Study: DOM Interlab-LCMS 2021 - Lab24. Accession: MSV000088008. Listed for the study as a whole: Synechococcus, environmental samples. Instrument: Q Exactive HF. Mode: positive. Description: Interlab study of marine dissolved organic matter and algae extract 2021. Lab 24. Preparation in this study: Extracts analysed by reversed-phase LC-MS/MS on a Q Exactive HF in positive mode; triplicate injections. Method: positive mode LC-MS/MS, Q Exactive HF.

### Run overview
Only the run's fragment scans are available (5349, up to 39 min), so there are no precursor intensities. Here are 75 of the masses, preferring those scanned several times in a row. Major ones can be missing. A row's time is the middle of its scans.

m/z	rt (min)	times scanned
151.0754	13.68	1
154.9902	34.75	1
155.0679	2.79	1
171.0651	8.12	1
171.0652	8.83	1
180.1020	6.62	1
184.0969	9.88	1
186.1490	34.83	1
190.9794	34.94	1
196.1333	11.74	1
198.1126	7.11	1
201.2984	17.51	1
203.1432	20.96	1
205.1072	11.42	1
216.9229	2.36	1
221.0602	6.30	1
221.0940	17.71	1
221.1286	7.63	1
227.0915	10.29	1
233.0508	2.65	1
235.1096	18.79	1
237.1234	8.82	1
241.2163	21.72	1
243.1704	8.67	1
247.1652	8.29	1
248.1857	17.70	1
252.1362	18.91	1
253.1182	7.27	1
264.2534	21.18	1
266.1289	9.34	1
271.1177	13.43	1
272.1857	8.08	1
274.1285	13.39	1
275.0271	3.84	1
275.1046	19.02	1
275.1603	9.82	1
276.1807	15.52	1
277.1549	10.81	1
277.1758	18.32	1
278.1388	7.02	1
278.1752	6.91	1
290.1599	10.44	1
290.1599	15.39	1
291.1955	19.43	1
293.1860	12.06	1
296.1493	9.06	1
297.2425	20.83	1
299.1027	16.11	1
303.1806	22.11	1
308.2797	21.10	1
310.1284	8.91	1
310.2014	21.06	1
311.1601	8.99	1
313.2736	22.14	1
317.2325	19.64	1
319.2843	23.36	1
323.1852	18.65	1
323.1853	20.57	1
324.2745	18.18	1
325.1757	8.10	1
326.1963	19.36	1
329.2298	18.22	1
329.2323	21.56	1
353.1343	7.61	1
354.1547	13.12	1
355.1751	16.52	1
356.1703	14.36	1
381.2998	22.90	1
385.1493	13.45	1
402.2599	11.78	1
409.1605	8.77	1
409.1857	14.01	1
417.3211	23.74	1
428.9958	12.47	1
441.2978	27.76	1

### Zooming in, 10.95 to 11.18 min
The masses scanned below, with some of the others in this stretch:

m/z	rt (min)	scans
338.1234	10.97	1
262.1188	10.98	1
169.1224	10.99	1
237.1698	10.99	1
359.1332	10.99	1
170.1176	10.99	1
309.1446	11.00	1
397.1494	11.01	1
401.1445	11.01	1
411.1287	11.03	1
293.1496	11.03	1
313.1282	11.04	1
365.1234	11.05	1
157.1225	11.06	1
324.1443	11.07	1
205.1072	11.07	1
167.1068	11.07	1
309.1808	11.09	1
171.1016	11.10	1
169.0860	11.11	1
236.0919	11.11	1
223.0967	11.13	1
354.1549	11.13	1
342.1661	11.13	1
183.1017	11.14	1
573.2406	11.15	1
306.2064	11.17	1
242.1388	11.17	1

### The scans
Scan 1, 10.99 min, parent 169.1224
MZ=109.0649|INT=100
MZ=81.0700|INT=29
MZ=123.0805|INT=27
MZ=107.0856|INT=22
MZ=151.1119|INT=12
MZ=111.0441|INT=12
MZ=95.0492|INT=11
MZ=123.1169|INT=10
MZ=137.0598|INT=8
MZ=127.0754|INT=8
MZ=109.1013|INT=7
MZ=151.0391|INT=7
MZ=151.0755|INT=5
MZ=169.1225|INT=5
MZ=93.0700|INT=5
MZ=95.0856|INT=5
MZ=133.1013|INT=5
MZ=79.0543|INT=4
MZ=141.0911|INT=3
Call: Ion formula C10H17O2+; adduct and structure open.
Fragment ions:
81.0700 C6H9+ (C4H8O2 lost)
93.0700 C7H9+ (C3H8O2 lost)
95.0492 C6H7O+ (C4H10O lost)
95.0856 C7H11+ (C3H6O2 lost)
107.0856 C8H11+ (C2H6O2 lost)
109.0649 C7H9O+ (C3H8O lost)
109.1013 C8H13+ (C2H4O2 lost)
111.0441 C6H7O2+ (C4H10 lost)
123.0805 C8H11O+ (C2H6O lost)
123.1169 C9H15+ (CH2O2 lost)
127.0754 C7H11O2+ (C3H6 lost)
133.1013 C10H13+ (2 H2O lost)
151.1119 C10H15O+ (H2O lost)
169.1225 C10H17O2+ (precursor)

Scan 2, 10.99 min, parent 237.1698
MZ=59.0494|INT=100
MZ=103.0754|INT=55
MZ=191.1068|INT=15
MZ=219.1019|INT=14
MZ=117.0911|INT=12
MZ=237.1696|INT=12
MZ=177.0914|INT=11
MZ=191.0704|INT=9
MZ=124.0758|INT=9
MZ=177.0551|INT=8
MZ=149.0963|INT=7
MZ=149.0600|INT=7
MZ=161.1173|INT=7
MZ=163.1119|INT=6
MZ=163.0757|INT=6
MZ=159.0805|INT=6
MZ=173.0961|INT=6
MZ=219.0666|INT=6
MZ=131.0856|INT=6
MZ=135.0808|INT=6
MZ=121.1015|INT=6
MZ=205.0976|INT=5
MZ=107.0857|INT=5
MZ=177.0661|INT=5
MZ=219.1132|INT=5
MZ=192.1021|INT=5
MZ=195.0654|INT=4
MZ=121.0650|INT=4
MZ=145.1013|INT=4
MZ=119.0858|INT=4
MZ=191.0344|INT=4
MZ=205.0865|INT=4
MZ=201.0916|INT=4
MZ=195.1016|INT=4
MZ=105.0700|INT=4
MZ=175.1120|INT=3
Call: C11H25O5+; most likely C11H24O5 as [M+H]+. No structure assigned. Likely class: Organooxygen compounds. This scan alone may not settle the call.
Fragment ions:
59.0494 C3H7O+ (C8H18O4 lost)
103.0754 C5H11O2+ (C6H14O3 lost)
107.0857 C8H11+
117.0911 C6H13O2+ (C5H12O3 lost)
121.0650 C8H9O+
121.1015 C9H13+
135.0808 C9H11O+
149.0963 C10H13O+
161.1173 C8H17O3+ (C3H8O2 lost)
237.1696 C11H25O5+ (precursor)

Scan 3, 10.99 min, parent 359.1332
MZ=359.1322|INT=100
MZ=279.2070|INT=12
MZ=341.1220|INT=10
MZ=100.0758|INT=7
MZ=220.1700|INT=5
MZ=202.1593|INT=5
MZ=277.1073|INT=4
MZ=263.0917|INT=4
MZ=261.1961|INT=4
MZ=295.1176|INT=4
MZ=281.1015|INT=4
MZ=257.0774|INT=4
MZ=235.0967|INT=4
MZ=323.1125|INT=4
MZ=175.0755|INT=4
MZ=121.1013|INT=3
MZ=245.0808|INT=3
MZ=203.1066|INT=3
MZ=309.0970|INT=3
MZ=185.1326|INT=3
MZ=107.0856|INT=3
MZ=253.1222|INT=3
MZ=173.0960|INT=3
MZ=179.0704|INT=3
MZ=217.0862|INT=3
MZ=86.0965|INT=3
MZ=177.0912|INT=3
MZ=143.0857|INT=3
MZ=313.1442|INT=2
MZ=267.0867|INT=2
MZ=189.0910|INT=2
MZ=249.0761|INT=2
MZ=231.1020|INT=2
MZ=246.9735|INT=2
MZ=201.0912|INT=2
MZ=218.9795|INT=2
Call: Mass differences fit H2O to 341.1220, 2 H2O to 323.1125, CH2O2 + H2O to 295.1176, C6H12O6 to 179.0704. Small ions: 143.0857 C11H11+, 121.1013 C9H13+, 107.0856 C8H11+, 100.0758 C5H10NO+, 86.0965 C5H12N+. Often a marker: 86.0965 (leucine or isoleucine immonium); isomers are possible.

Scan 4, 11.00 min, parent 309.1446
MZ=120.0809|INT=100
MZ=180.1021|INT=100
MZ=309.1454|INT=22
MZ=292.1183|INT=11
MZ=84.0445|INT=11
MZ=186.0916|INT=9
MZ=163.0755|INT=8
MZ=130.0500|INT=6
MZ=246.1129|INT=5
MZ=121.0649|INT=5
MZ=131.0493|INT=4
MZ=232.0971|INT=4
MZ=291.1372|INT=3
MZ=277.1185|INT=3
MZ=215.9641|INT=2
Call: Ion formula C15H21N2O5+; adduct and structure open. Likely class: Carboxylic acids and derivatives.
Fragment ions:
84.0445 C4H6NO+
120.0809 C8H10N+ (C7H11NO5 lost)
121.0649 C8H9O+ (C7H12N2O4 lost)
130.0500 C5H8NO3+ (C10H13NO2 lost)
163.0755 C10H11O2+ (C5H10N2O3 lost)
180.1021 C10H14NO2+ (C5H7NO3 lost)
186.0916 C12H12NO+ (C3H9NO4 lost)
246.1129 C14H16NO3+ (CH5NO2 lost)
292.1183 C15H18NO5+ (NH3 lost)
309.1454 C15H21N2O5+ (precursor)

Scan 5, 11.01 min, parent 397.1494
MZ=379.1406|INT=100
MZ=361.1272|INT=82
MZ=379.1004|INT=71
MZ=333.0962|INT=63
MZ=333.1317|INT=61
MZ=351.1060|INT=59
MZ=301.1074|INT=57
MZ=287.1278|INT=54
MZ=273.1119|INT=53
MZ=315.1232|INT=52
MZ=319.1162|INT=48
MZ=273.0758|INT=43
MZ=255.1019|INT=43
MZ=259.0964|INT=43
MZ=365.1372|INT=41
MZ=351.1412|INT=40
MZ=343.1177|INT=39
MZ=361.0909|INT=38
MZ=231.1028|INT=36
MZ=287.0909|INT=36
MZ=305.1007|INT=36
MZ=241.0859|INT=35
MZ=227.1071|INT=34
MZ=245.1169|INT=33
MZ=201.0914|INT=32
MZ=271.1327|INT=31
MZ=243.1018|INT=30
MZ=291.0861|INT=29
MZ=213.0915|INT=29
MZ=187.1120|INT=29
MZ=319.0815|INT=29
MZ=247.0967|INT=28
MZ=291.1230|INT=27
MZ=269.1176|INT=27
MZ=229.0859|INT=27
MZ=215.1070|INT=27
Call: C19H25O9+; most likely C19H24O9 as [M+H]+. No structure assigned.
Fragment ions:
187.1120 C13H15O+
201.0914 C13H13O2+ (C6H12O7 lost)
213.0915 C14H13O2+ (C5H12O7 lost)
215.1070 C14H15O2+ (C5H10O7 lost)
227.1071 C15H15O2+ (C4H10O7 lost)
229.0859 C14H13O3+ (C5H12O6 lost)
231.1028 C14H15O3+ (C5H10O6 lost)
243.1018 C15H15O3+ (C4H10O6 lost)
245.1169 C15H17O3+ (C4H8O6 lost)
247.0967 C14H15O4+ (C5H10O5 lost)
255.1019 C16H15O3+
259.0964 C15H15O4+ (C4H10O5 lost)
269.1176 C17H17O3+
271.1327 C17H19O3+ (C2H6O6 lost)
273.1119 C16H17O4+ (C3H8O5 lost)
287.0909 C16H15O5+
287.1278 C17H19O4+ (C2H6O5 lost)
291.0861 C15H15O6+ (C4H10O3 lost)
291.1230 C16H19O5+ (C3H6O4 lost)
301.1074 C17H17O5+
315.1232 C18H19O5+
319.0815 C16H15O7+
343.1177 C19H19O6+ (3 H2O lost)

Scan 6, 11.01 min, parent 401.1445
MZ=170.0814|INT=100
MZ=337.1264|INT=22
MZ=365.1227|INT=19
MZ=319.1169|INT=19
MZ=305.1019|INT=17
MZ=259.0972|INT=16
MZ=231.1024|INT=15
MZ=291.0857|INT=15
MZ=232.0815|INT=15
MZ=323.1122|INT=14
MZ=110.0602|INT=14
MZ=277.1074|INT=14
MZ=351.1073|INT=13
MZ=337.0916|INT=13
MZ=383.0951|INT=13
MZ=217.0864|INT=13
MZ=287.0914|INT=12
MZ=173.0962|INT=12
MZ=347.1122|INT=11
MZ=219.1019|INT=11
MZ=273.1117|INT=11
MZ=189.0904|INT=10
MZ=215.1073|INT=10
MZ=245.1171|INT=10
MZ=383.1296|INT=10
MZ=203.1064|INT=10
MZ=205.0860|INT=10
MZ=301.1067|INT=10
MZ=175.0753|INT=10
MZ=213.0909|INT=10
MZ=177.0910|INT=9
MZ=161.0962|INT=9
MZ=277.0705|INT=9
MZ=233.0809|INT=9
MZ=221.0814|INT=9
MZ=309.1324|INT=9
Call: Ion formula C18H25O10+; adduct and structure open. Another ion of the same compound would help confirm this.
Fragment ions:
161.0962 C11H13O+
173.0962 C12H13O+
175.0753 C11H11O2+
177.0910 C11H13O2+
189.0904 C12H13O2+
203.1064 C13H15O2+ (C5H10O8 lost)
205.0860 C12H13O3+ (C6H12O7 lost)
213.0909 C14H13O2+
215.1073 C14H15O2+ (C4H10O8 lost)
217.0864 C13H13O3+ (C5H12O7 lost)
219.1019 C13H15O3+ (C5H10O7 lost)
221.0814 C12H13O4+ (C6H12O6 lost)
231.1024 C14H15O3+ (C4H10O7 lost)
233.0809 C13H13O4+ (C5H12O6 lost)
245.1171 C15H17O3+ (C3H8O7 lost)
259.0972 C15H15O4+
273.1117 C16H17O4+
277.1074 C15H17O5+ (C3H8O5 lost)
287.0914 C16H15O5+
291.0857 C15H15O6+
301.1067 C17H17O5+
305.1019 C16H17O6+
323.1122 C16H19O7+ (C2H6O3 lost)
337.0916 C16H17O8+
347.1122 C18H19O7+ (3 H2O lost)
351.1073 C17H19O8+
365.1227 C18H21O8+ (2 H2O lost)

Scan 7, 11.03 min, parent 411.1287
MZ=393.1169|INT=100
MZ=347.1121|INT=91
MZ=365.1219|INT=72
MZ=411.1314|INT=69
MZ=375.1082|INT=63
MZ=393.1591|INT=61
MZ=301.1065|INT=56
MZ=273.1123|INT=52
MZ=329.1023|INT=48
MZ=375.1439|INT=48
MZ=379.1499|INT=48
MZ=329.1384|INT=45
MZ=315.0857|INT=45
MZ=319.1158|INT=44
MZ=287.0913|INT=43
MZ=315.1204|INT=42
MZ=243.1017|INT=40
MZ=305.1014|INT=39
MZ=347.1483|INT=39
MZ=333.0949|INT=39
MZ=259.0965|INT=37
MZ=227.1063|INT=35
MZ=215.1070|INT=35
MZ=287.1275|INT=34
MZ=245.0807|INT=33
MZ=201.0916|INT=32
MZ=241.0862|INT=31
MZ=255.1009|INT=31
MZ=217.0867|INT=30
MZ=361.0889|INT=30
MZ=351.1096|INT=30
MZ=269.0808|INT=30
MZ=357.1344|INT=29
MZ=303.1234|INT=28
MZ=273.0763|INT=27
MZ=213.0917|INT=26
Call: C19H23O10+; most likely C19H22O10 as [M+H]+. No structure assigned.
Fragment ions:
201.0916 C13H13O2+
213.0917 C14H13O2+ (C5H10O8 lost)
215.1070 C14H15O2+ (C5H8O8 lost)
217.0867 C13H13O3+ (C6H10O7 lost)
227.1063 C15H15O2+ (C4H8O8 lost)
241.0862 C15H13O3+ (C4H10O7 lost)
243.1017 C15H15O3+ (C4H8O7 lost)
245.0807 C14H13O4+ (C5H10O6 lost)
255.1009 C16H15O3+ (C3H8O7 lost)
259.0965 C15H15O4+ (C4H8O6 lost)
269.0808 C16H13O4+
273.0763 C15H13O5+ (C4H10O5 lost)
273.1123 C16H17O4+ (C3H6O6 lost)
287.0913 C16H15O5+ (C3H8O5 lost)
287.1275 C17H19O4+ (C2H4O6 lost)
301.1065 C17H17O5+ (C2H6O5 lost)
303.1234 C17H19O5+ (C2H4O5 lost)
305.1014 C16H17O6+ (C3H6O4 lost)
315.0857 C17H15O6+
329.1023 C18H17O6+
347.1121 C18H19O7+ (CH2O2 + H2O lost)
375.1082 C19H19O8+ (2 H2O lost)
411.1314 C19H23O10+ (precursor)

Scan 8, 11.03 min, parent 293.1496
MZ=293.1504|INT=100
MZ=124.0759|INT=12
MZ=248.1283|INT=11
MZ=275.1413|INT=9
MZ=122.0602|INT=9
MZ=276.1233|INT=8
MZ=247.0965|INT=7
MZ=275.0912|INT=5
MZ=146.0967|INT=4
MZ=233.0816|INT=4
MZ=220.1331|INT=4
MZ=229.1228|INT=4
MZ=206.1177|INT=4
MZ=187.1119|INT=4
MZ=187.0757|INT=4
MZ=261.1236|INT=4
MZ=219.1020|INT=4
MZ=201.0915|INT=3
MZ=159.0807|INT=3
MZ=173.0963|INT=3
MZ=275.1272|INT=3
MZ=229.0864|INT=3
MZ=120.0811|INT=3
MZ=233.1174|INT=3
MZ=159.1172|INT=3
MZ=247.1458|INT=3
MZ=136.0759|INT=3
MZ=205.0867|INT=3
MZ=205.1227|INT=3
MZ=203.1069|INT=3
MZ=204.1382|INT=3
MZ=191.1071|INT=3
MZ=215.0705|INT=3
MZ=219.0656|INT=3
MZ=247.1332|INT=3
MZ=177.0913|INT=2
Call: C15H21N2O4+; most likely C15H20N2O4 as [M+H]+. No structure assigned.
Fragment ions:
120.0811 C8H10N+ (C7H11NO4 lost)
122.0602 C7H8NO+ (C8H13NO3 lost)
124.0759 C7H10NO+ (C8H11NO3 lost)
136.0759 C8H10NO+ (C7H11NO3 lost)
146.0967 C10H12N+ (C5H9NO4 lost)
159.0807 C11H11O+ (C4H10N2O3 lost)
159.1172 C12H15+ (C3H6N2O4 lost)
173.0963 C12H13O+ (C3H8N2O3 lost)
177.0913 C11H13O2+ (C4H8N2O2 lost)
187.0757 C12H11O2+ (C3H10N2O2 lost)
187.1119 C13H15O+ (C2H6N2O3 lost)
191.1071 C12H15O2+ (C3H6N2O2 lost)
201.0915 C13H13O2+ (C2H8N2O2 lost)
203.1069 C13H15O2+ (C2H6N2O2 lost)
204.1382 C13H18NO+ (C2H3NO3 lost)
205.0867 C12H13O3+ (C3H8N2O lost)
205.1227 C13H17O2+ (C2H4N2O2 lost)
206.1177 C12H16NO2+ (C3H5NO2 lost)
215.0705 C13H11O3+
219.0656 C12H11O4+ (C3H10N2 lost)
219.1020 C13H15O3+ (C2H6N2O lost)
220.1331 C13H18NO2+ (C2H3NO2 lost)
229.0864 C14H13O3+
233.0816 C13H13O4+ (C2H8N2 lost)
233.1174 C14H17O3+ (CH4N2O lost)
247.0965 C14H15O4+ (CH6N2 lost)
248.1283 C14H18NO3+ (CH3NO lost)
261.1236 C14H17N2O3+ (CH4O lost)
276.1233 C15H18NO4+ (NH3 lost)
293.1504 C15H21N2O4+ (precursor)

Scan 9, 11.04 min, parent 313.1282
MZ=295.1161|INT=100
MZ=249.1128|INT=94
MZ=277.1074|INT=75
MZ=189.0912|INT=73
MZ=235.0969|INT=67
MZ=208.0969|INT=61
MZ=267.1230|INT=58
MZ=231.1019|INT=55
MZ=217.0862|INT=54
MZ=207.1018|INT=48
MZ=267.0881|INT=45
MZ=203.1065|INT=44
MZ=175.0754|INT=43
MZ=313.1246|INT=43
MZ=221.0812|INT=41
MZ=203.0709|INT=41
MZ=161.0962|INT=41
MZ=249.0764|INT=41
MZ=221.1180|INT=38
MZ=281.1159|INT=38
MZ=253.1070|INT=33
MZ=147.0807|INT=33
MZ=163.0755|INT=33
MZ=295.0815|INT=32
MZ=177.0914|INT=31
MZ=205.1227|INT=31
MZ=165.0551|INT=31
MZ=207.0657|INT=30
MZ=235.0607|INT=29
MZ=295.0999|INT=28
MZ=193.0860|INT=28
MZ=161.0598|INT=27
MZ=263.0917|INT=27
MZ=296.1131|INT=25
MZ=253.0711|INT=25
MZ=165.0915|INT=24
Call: C15H21O7+; most likely C15H20O7 as [M+H]+. No structure assigned.
Fragment ions:
147.0807 C10H11O+ (C5H10O6 lost)
161.0598 C10H9O2+ (C5H12O5 lost)
161.0962 C11H13O+ (C4H8O6 lost)
163.0755 C10H11O2+ (C5H10O5 lost)
165.0551 C9H9O3+ (C6H12O4 lost)
165.0915 C10H13O2+ (C5H8O5 lost)
175.0754 C11H11O2+ (C4H10O5 lost)
177.0914 C11H13O2+ (C4H8O5 lost)
189.0912 C12H13O2+ (C3H8O5 lost)
193.0860 C11H13O3+ (C4H8O4 lost)
203.0709 C12H11O3+
203.1065 C13H15O2+ (C2H6O5 lost)
205.1227 C13H17O2+ (C2H4O5 lost)
207.0657 C11H11O4+ (C4H10O3 lost)
207.1018 C12H15O3+ (C3H6O4 lost)
217.0862 C13H13O3+
221.0812 C12H13O4+ (C3H8O3 lost)
221.1180 C13H17O3+ (C2H4O4 lost)
231.1019 C14H15O3+
235.0607 C12H11O5+
235.0969 C13H15O4+ (C2H6O3 lost)
249.0764 C13H13O5+
249.1128 C14H17O4+ (CH2O2 + H2O lost)
253.0711 C12H13O6+ (C3H8O lost)
253.1070 C13H17O5+ (C2H4O2 lost)
263.0917 C14H15O5+
267.1230 C14H19O5+ (CH2O2 lost)
277.1074 C15H17O5+ (2 H2O lost)

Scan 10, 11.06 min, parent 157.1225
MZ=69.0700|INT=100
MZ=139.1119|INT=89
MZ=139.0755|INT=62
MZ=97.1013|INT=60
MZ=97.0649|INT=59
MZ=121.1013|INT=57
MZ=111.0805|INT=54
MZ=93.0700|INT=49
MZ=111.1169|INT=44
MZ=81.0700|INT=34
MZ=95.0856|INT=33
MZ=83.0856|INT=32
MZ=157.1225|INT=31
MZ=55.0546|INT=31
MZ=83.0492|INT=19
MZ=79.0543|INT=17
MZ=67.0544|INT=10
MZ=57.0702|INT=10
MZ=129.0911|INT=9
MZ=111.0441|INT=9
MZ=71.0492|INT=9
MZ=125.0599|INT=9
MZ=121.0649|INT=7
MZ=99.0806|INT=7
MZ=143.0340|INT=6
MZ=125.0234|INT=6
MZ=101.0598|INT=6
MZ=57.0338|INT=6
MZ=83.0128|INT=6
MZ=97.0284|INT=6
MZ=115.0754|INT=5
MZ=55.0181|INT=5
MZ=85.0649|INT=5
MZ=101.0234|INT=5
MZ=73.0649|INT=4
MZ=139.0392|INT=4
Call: C9H17O2+; most likely C9H16O2 as [M+H]+. No structure assigned. Likely class: Lactones.
Fragment ions:
55.0181 C3H3O+ (C6H14O lost)
55.0546 C4H7+ (C5H10O2 lost)
57.0338 C3H5O+ (C6H12O lost)
57.0702 C4H9+ (C5H8O2 lost)
67.0544 C5H7+ (C4H10O2 lost)
69.0700 C5H9+ (C4H8O2 lost)
71.0492 C4H7O+ (C5H10O lost)
73.0649 C4H9O+ (C5H8O lost)
79.0543 C6H7+
81.0700 C6H9+ (C3H8O2 lost)
83.0492 C5H7O+ (C4H10O lost)
83.0856 C6H11+ (C3H6O2 lost)
85.0649 C5H9O+ (C4H8O lost)
93.0700 C7H9+
95.0856 C7H11+ (C2H6O2 lost)
97.0649 C6H9O+ (C3H8O lost)
97.1013 C7H13+ (C2H4O2 lost)
99.0806 C6H11O+ (C3H6O lost)
101.0598 C5H9O2+ (C4H8 lost)
111.0805 C7H11O+ (C2H6O lost)
111.1169 C8H15+ (CH2O2 lost)
115.0754 C6H11O2+ (C3H6 lost)
121.1013 C9H13+ (2 H2O lost)
129.0911 C7H13O2+ (C2H4 lost)
139.1119 C9H15O+ (H2O lost)
157.1225 C9H17O2+ (precursor)
Possible structures for C9H16O2 [M+H]+ (probability):
Hept-trans-2-en-1-yl acetate, CCCCC=CCOC(C)=O 0.03
hex-2-en-1-yl propanoate, CCCC=CCOC(=O)CC 0.03
Delta-nonalactone, CCCCC1CCCC(=O)O1 0.03
Allyl hexanoate, C=CCOC(=O)CCCCC 0.03
something else 0.88

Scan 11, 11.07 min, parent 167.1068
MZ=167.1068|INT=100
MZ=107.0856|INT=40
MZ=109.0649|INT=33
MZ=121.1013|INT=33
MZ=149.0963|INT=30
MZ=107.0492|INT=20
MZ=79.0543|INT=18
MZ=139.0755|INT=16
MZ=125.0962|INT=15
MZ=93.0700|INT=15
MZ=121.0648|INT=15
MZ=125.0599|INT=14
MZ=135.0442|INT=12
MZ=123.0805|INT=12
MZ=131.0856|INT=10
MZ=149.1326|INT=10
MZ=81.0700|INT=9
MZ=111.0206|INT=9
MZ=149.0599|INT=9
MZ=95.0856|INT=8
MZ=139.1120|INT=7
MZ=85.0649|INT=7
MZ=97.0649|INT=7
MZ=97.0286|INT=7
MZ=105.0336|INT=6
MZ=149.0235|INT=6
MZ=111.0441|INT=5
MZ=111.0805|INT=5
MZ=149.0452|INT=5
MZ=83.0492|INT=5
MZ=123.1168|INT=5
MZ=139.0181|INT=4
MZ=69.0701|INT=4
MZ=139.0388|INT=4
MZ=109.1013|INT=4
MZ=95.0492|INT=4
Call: Ion formula C10H15O2+; adduct and structure open.
Fragment ions:
69.0701 C5H9+ (C5H6O2 lost)
79.0543 C6H7+ (C4H8O2 lost)
81.0700 C6H9+ (C4H6O2 lost)
83.0492 C5H7O+ (C5H8O lost)
85.0649 C5H9O+ (C5H6O lost)
93.0700 C7H9+ (C3H6O2 lost)
95.0492 C6H7O+ (C4H8O lost)
95.0856 C7H11+ (C3H4O2 lost)
97.0286 C5H5O2+ (C5H10 lost)
97.0649 C6H9O+ (C4H6O lost)
105.0336 C7H5O+
107.0492 C7H7O+ (C3H8O lost)
107.0856 C8H11+ (C2H4O2 lost)
109.0649 C7H9O+ (C3H6O lost)
109.1013 C8H13+ (C2H2O2 lost)
111.0441 C6H7O2+ (C4H8 lost)
111.0805 C7H11O+ (C3H4O lost)
121.0648 C8H9O+ (C2H6O lost)
121.1013 C9H13+ (CH2O2 lost)
123.0805 C8H11O+ (C2H4O lost)
123.1168 C9H15+ (CO2 lost)
125.0599 C7H9O2+ (C3H6 lost)
125.0962 C8H13O+ (C2H2O lost)
131.0856 C10H11+ (2 H2O lost)
139.0755 C8H11O2+ (C2H4 lost)
139.1120 C9H15O+ (CO lost)
149.0963 C10H13O+ (H2O lost)
167.1068 C10H15O2+ (precursor)

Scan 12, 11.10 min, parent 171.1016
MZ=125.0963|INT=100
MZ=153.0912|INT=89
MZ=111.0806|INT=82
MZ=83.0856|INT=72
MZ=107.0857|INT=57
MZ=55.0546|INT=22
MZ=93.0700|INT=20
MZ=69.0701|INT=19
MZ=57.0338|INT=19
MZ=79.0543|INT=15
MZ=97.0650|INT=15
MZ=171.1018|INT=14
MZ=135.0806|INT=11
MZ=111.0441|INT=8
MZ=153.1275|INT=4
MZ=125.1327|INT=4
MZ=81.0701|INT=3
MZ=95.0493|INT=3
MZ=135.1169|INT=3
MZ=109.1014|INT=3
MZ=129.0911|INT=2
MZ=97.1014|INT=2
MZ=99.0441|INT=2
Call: Ion formula C9H15O3+; adduct and structure open.
Fragment ions:
55.0546 C4H7+ (C5H8O3 lost)
57.0338 C3H5O+ (C6H10O2 lost)
69.0701 C5H9+ (C4H6O3 lost)
79.0543 C6H7+ (C3H8O3 lost)
83.0856 C6H11+ (C3H4O3 lost)
93.0700 C7H9+ (C2H6O3 lost)
97.0650 C6H9O+ (C3H6O2 lost)
107.0857 C8H11+ (CH2O2 + H2O lost)
111.0441 C6H7O2+ (C3H8O lost)
111.0806 C7H11O+ (C2H4O2 lost)
125.0963 C8H13O+ (CH2O2 lost)
135.0806 C9H11O+ (2 H2O lost)
153.0912 C9H13O2+ (H2O lost)
171.1018 C9H15O3+ (precursor)

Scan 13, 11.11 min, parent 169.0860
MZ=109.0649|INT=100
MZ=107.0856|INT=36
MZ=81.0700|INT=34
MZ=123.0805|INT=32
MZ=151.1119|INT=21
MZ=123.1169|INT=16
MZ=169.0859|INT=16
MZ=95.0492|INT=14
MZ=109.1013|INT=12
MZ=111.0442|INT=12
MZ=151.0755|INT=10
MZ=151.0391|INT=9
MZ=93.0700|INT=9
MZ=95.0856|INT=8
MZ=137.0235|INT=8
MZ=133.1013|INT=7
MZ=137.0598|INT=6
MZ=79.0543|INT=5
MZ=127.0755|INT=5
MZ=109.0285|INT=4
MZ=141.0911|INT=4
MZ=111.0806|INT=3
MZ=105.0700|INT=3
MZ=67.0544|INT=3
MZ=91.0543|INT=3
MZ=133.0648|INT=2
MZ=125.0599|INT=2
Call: Ion formula C9H13O3+; adduct and structure open.
Fragment ions:
79.0543 C6H7+ (C3H6O3 lost)
81.0700 C6H9+ (C3H4O3 lost)
93.0700 C7H9+ (C2H4O3 lost)
95.0492 C6H7O+ (C3H6O2 lost)
95.0856 C7H11+ (C2H2O3 lost)
107.0856 C8H11+ (CH2O3 lost)
109.0649 C7H9O+ (C2H4O2 lost)
111.0442 C6H7O2+ (C3H6O lost)
123.0805 C8H11O+ (CH2O2 lost)
127.0755 C7H11O2+ (C2H2O lost)
137.0598 C8H9O2+ (CH4O lost)
151.0755 C9H11O2+ (H2O lost)
169.0859 C9H13O3+ (precursor)

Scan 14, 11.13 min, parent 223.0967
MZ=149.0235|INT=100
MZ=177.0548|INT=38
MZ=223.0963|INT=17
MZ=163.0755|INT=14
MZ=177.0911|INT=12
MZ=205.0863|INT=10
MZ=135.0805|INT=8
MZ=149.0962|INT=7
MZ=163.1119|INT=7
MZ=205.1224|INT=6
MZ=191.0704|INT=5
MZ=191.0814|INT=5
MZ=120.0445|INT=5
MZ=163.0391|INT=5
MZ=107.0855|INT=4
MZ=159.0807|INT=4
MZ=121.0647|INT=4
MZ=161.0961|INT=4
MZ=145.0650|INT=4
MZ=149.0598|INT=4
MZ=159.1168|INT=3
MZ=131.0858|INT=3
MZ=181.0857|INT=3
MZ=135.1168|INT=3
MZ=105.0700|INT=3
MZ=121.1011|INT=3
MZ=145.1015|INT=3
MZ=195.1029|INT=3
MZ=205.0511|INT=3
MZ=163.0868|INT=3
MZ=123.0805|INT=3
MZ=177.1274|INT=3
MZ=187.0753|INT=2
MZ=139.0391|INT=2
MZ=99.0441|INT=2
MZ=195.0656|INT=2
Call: C12H15O4+; most likely C12H14O4 as [M+H]+. No structure assigned.
Fragment ions:
107.0855 C8H11+ (C4H4O4 lost)
121.0647 C8H9O+ (C4H6O3 lost)
135.0805 C9H11O+ (C3H4O3 lost)
149.0235 C8H5O3+ (C4H10O lost)
149.0962 C10H13O+ (C2H2O3 lost)
159.0807 C11H11O+ (CH2O2 + H2O lost)
161.0961 C11H13O+ (CH2O3 lost)
163.0391 C9H7O3+ (C3H8O lost)
163.0755 C10H11O2+ (C2H4O2 lost)
177.0548 C10H9O3+ (C2H6O lost)
177.0911 C11H13O2+ (CH2O2 lost)
191.0704 C11H11O3+ (CH4O lost)
205.0863 C12H13O3+ (H2O lost)
223.0963 C12H15O4+ (precursor)
Possible structures for C12H14O4 [M+H]+ (probability):
Diethyl phthalate, CCOC(=O)c1ccccc1C(=O)OCC 0.18
something else 0.82

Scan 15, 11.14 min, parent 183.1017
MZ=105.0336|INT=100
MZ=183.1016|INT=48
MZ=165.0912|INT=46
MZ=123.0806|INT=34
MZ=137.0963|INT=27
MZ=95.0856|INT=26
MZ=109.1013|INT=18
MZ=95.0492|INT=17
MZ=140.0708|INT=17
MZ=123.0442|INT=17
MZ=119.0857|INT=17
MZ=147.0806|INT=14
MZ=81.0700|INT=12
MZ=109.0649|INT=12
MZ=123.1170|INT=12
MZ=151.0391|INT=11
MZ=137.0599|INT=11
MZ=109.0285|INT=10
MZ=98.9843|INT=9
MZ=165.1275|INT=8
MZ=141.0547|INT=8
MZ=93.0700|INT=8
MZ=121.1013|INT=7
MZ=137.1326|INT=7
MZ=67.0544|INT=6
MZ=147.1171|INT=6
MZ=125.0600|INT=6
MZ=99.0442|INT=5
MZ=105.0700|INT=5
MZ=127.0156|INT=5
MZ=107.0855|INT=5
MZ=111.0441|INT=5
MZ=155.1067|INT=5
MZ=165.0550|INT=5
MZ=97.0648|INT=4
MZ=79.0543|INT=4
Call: C10H15O3+; most likely C10H14O3 as [M+H]+. No structure assigned.
Fragment ions:
67.0544 C5H7+ (C5H8O3 lost)
79.0543 C6H7+ (C4H8O3 lost)
81.0700 C6H9+ (C4H6O3 lost)
93.0700 C7H9+ (C3H6O3 lost)
95.0492 C6H7O+ (C4H8O2 lost)
95.0856 C7H11+ (C3H4O3 lost)
97.0648 C6H9O+ (C4H6O2 lost)
99.0442 C5H7O2+ (C5H8O lost)
105.0336 C7H5O+
105.0700 C8H9+ (C2H6O3 lost)
107.0855 C8H11+ (C2H4O3 lost)
109.0285 C6H5O2+ (C4H10O lost)
109.0649 C7H9O+ (C3H6O2 lost)
109.1013 C8H13+ (C2H2O3 lost)
111.0441 C6H7O2+ (C4H8O lost)
119.0857 C9H11+ (CH2O2 + H2O lost)
121.1013 C9H13+ (CH2O3 lost)
123.0442 C7H7O2+ (C3H8O lost)
123.0806 C8H11O+ (C2H4O2 lost)
125.0600 C7H9O2+ (C3H6O lost)
137.0599 C8H9O2+ (C2H6O lost)
137.0963 C9H13O+ (CH2O2 lost)
141.0547 C7H9O3+ (C3H6 lost)
147.0806 C10H11O+ (2 H2O lost)
155.1067 C9H15O2+ (CO lost)
165.0912 C10H13O2+ (H2O lost)
183.1016 C10H15O3+ (precursor)

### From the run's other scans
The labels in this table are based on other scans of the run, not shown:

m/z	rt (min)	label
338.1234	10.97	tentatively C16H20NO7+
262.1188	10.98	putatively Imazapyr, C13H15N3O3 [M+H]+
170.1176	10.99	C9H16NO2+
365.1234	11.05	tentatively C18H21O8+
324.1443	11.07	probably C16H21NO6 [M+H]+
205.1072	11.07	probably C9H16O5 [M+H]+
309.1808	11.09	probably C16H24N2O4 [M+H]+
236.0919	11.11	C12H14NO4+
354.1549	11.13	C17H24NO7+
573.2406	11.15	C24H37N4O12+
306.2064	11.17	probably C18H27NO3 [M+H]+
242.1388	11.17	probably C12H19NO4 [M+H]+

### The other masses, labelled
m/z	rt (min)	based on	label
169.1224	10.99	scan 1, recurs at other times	C10H17O2+ (perhaps background, or a peak's tail)
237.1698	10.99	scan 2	probably C11H24O5 [M+H]+
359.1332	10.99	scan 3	unknown
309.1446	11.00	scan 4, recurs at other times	C15H21N2O5+ (perhaps background, or a peak's tail)
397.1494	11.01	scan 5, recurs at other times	probably C19H24O9 [M+H]+ (perhaps background, or a peak's tail)
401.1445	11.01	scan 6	probably C18H25O10+
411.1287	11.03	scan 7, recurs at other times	probably C19H22O10 [M+H]+ (perhaps background, or a peak's tail)
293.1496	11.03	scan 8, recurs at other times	probably C15H20N2O4 [M+H]+ (perhaps background, or a peak's tail)
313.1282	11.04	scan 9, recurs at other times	probably C15H20O7 [M+H]+ (perhaps background, or a peak's tail)
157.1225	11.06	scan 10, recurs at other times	probably C9H16O2 [M+H]+ (perhaps background, or a peak's tail)
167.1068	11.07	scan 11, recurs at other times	C10H15O2+ (perhaps background, or a peak's tail)
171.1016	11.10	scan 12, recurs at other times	C9H15O3+ (perhaps background, or a peak's tail)
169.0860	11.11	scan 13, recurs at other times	C9H13O3+ (perhaps background, or a peak's tail)
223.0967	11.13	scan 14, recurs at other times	probably C12H14O4 [M+H]+ (perhaps background, or a peak's tail)
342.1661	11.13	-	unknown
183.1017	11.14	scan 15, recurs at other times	probably C10H14O3 [M+H]+ (perhaps background, or a peak's tail)